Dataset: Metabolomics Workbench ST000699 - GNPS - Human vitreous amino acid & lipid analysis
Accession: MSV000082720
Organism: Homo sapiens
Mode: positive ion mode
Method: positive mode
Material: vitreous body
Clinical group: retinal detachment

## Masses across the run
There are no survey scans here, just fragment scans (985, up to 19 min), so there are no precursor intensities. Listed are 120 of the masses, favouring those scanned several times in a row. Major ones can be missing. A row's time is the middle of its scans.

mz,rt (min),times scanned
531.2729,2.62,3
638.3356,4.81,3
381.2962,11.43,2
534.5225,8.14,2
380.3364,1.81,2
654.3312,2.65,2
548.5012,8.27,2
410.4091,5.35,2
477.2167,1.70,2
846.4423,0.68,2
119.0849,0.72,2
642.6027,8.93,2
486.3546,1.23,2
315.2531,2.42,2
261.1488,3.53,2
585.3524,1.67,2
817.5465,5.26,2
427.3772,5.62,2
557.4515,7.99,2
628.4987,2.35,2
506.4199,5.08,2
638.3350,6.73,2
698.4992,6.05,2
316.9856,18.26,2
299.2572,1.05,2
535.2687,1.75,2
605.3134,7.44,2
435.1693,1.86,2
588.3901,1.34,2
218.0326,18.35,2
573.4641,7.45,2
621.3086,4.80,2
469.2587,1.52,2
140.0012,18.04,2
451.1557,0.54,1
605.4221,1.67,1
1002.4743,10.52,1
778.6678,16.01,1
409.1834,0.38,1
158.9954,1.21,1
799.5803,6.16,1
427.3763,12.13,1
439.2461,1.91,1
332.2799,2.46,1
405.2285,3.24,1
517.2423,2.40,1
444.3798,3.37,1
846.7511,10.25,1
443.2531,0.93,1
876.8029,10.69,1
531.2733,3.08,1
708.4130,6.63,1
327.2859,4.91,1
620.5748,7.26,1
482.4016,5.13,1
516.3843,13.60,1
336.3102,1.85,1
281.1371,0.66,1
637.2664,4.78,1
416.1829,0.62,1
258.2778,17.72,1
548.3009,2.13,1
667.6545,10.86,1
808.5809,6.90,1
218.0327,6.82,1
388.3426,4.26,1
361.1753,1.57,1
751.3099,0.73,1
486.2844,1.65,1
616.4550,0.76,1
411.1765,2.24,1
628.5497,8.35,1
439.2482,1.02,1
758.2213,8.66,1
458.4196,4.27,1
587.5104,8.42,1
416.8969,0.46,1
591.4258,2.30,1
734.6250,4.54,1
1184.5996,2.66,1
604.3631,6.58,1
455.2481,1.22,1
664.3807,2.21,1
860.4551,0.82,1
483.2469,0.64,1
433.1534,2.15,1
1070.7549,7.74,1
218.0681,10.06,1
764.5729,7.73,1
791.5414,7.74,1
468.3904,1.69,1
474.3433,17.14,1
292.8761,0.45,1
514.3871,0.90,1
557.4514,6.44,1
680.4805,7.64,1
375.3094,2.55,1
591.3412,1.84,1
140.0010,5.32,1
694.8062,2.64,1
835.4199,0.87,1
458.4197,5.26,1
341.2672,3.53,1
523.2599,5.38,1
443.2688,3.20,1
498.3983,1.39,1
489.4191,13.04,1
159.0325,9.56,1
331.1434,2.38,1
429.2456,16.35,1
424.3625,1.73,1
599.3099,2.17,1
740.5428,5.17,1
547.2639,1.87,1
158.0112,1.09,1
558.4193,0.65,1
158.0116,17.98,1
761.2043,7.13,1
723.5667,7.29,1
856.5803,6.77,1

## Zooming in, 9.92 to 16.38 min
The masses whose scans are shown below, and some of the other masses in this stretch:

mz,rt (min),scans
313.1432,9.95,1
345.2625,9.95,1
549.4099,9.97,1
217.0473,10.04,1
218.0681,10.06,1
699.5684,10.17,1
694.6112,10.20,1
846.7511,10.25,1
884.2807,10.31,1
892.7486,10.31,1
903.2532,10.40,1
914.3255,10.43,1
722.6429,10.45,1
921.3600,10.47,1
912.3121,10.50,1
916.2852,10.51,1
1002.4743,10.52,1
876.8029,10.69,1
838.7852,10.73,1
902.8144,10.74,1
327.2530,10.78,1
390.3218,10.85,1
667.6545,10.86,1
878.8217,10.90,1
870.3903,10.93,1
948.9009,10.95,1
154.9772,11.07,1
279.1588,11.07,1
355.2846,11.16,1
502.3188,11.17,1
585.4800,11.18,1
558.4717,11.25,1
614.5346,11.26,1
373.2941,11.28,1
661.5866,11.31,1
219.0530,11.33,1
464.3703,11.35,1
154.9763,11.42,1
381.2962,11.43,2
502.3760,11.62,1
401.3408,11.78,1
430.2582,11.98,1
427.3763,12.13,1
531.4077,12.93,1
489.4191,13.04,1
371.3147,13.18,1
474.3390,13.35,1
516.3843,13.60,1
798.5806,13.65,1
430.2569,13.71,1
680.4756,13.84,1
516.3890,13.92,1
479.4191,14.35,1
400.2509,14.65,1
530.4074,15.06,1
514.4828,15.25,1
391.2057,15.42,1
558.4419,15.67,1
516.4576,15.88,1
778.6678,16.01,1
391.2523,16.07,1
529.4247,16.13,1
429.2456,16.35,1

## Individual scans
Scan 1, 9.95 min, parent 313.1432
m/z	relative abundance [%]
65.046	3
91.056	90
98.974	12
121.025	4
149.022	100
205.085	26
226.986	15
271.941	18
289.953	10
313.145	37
[M+H]+ of C19H20O4; probably Benzyl butyl phthalate, CCCCOC(=O)c1ccccc1C(=O)OCc1ccccc1 or a near isomer. Likely class: Benzene and substituted derivatives.
Chance of each structure for C19H20O4 [M+H]+: Benzyl butyl phthalate, CCCCOC(=O)c1ccccc1C(=O)OCc1ccccc1 44% | something else 56%
Peaks: m/z 91.056 C7H7+ | m/z 149.022 C8H5O3+ | m/z 205.085 C12H13O3+ | m/z 313.145 precursor

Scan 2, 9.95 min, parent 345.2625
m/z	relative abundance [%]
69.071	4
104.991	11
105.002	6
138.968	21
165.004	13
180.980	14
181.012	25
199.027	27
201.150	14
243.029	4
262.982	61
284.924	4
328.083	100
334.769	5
Best ion formula, uncertain: C19H37O5+. Some main peaks are unassigned, so the spectrum may be mixed.

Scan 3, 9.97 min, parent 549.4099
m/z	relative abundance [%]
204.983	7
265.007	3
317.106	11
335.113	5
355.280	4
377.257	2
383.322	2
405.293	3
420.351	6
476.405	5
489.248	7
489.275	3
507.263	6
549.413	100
Best ion formula, uncertain: C31H58NaO6+. Another ion of the same compound would help confirm this.

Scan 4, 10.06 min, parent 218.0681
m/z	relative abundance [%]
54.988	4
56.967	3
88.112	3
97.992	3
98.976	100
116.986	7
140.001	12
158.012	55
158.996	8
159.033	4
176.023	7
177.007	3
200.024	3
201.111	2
Probably not a sample metabolite as such: calcium adduct ion, CaC5H17NO4Na+.

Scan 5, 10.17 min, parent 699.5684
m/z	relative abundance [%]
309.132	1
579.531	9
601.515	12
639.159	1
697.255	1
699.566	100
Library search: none. Tentative formulas, best first: C41H80O6P+ 0.37.

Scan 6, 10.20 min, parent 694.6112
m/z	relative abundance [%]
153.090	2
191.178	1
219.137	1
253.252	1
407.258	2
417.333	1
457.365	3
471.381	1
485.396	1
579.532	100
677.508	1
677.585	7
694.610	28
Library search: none. Tentative formulas, best first: C46H80NO3+ 0.75; C41H80N3O5+ 0.22. Top candidate: [M+NH4]+ of C46H76O3.

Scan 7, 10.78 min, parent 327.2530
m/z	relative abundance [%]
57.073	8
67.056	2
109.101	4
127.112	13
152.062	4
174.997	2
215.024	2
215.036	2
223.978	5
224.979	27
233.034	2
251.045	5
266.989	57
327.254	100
Best ion formula, uncertain: C19H35O4+. This spectrum alone may not be enough to confirm it.

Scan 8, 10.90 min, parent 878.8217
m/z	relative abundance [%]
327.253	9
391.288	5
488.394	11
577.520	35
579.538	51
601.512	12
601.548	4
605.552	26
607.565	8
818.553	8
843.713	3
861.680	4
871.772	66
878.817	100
Ion formula C55H108NO6+; adduct and structure open. Likely class: Glycerolipids.
Peaks: m/z 327.253 C19H35O4+ | m/z 488.394 C27H54NO6+ | m/z 577.520 C37H69O4+ | m/z 579.538 C37H71O4+ | m/z 605.552 C39H73O4+ | m/z 607.565 C39H75O4+ | m/z 878.817 precursor

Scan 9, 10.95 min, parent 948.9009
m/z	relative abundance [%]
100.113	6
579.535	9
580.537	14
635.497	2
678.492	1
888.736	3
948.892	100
Best ion formula, uncertain: C60H118NO6+.
Peaks: m/z 579.535 C37H71O4+ | m/z 948.892 precursor

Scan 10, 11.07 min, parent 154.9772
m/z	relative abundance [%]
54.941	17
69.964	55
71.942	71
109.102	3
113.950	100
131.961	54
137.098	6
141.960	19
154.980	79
Likely inorganic or metal-containing ion.

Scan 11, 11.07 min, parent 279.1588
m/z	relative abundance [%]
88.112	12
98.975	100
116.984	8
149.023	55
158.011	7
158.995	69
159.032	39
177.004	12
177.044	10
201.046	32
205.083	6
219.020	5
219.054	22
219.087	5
Probably not a sample metabolite as such: calcium adduct ion, CaC10H27N2O4+.

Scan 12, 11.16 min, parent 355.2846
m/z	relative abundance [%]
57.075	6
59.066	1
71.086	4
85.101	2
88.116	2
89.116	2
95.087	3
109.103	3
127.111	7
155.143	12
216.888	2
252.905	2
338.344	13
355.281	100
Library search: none. No confident formula. By mass alone: 109.103 C8H13+, 85.101 C6H13+, 71.086 C5H11+.

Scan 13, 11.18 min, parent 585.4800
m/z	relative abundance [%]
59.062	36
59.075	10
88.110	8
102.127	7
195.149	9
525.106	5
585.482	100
Best ion formula, uncertain: C33H65N2O6+. Another ion of the same compound would help confirm this.

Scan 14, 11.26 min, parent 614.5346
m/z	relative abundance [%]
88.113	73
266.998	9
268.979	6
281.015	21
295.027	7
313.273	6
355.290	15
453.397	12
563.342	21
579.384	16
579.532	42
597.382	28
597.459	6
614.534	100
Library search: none. No confident formula. By mass alone: 88.113 C5H14N+.

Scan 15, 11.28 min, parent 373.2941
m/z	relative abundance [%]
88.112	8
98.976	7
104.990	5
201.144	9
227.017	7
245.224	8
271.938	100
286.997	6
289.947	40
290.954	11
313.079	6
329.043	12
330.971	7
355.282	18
Best ion formula, uncertain: C21H41O5+. Some main peaks are unassigned, so the spectrum may be mixed.

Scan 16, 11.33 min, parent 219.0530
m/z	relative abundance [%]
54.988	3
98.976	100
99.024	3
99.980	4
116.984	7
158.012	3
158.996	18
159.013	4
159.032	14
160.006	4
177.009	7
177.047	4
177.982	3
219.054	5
Likely metal adduct ion.

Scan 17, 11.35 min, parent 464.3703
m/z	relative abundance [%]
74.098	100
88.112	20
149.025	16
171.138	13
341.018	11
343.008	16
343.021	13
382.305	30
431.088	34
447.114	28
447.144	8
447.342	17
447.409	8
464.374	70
Best ion formula, uncertain: C28H50NO4+. Likely class: Steroids and steroid derivatives. A better scan would help confirm this.
Peaks: m/z 74.098 C4H12N+ | m/z 88.112 C5H14N+ | m/z 149.025 C8H5O3+ | m/z 171.138 C10H19O2+ | m/z 464.374 precursor

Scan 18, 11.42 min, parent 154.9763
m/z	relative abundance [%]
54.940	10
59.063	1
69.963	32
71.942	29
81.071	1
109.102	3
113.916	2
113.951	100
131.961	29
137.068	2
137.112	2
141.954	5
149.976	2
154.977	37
Likely inorganic or metal-containing ion.

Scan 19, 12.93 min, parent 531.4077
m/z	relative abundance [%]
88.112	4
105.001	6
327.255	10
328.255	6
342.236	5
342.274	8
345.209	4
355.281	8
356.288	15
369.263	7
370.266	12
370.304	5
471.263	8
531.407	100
Best ion formula, uncertain: C29H56NO7+. What was isolated is the M+1 isotope of that ion.

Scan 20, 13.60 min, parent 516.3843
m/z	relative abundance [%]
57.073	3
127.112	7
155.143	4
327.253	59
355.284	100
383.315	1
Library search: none. Tentative formulas, best first: C35H50NO2+ 0.38; C28H54NO7+ 0.12.

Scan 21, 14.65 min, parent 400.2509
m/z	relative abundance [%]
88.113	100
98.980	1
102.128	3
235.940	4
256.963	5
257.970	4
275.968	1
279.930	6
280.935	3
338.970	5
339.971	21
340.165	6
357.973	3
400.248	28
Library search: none. Tentative formulas, best first: C21H38NO4S+ 0.12. By mass alone: 88.113 C5H14N+.

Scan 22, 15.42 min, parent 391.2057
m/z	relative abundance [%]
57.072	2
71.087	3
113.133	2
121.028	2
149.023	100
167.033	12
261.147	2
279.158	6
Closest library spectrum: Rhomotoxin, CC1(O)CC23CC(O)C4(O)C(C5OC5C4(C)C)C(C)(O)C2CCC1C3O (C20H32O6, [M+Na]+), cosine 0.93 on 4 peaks; too weak to name it. No confident formula.

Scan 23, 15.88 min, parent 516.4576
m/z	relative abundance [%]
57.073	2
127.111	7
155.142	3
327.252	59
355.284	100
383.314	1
Ion formula C30H62NO5+; adduct and structure open. Some main peaks are unassigned, so the spectrum may be mixed.

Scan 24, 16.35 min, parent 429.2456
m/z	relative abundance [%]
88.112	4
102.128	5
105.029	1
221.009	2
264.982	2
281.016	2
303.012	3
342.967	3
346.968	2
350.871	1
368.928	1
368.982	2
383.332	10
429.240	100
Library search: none. No confident formula. By mass alone: 102.128 C6H16N+, 88.112 C5H14N+.

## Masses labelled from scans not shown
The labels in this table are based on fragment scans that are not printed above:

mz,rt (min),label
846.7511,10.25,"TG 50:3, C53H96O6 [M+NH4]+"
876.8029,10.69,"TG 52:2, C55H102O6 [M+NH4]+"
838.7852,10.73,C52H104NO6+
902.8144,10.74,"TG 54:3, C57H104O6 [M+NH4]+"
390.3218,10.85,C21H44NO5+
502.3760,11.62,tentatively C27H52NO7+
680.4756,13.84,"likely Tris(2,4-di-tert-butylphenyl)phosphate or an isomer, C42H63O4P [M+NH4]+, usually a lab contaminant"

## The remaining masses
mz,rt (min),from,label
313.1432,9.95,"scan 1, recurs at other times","likely Benzyl butyl phthalate or an isomer, C19H20O4 [M+H]+, usually a lab contaminant (perhaps background, or a peak's tail)"
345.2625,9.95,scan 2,tentatively C19H37O5+ (the spectrum may be mixed)
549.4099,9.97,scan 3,tentatively C31H58NaO6+
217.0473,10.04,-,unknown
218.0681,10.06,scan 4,probably a calcium adduct ion
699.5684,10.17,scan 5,unknown
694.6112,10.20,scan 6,unknown
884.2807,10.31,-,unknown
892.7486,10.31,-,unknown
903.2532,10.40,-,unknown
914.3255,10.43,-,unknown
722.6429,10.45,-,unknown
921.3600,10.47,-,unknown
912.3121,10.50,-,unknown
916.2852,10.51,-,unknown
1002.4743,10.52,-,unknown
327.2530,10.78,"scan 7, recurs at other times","tentatively C19H35O4+ (perhaps background, or a peak's tail)"
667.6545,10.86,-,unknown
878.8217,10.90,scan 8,C55H108NO6+
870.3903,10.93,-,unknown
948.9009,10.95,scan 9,tentatively C60H118NO6+
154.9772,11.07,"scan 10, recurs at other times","probably an inorganic or metal-containing ion (perhaps background, or a peak's tail)"
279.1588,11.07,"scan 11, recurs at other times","probably a calcium adduct ion (perhaps background, or a peak's tail)"
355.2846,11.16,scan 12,unknown
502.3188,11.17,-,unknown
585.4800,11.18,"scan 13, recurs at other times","tentatively C33H65N2O6+ (perhaps background, or a peak's tail)"
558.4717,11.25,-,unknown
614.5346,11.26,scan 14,unknown
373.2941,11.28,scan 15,tentatively C21H41O5+ (the spectrum may be mixed)
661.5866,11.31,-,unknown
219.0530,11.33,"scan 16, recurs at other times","probably a metal adduct ion (perhaps background, or a peak's tail)"
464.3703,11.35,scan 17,tentatively C28H50NO4+
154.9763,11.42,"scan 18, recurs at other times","probably an inorganic or metal-containing ion (perhaps background, or a peak's tail)"
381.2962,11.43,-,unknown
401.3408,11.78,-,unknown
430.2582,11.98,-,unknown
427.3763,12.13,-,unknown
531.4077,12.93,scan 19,perhaps an isotope peak of C29H56NO7+
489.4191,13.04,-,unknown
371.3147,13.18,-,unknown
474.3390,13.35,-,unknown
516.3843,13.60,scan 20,unknown
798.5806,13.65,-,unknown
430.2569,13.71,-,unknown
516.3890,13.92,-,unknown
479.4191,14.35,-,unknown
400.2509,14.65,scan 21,unknown
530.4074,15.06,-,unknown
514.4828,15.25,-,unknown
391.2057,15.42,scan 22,unknown
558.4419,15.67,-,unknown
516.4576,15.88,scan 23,probably C30H62NO5+ (the spectrum may be mixed)
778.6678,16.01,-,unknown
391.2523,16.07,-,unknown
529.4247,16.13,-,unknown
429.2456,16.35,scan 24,unknown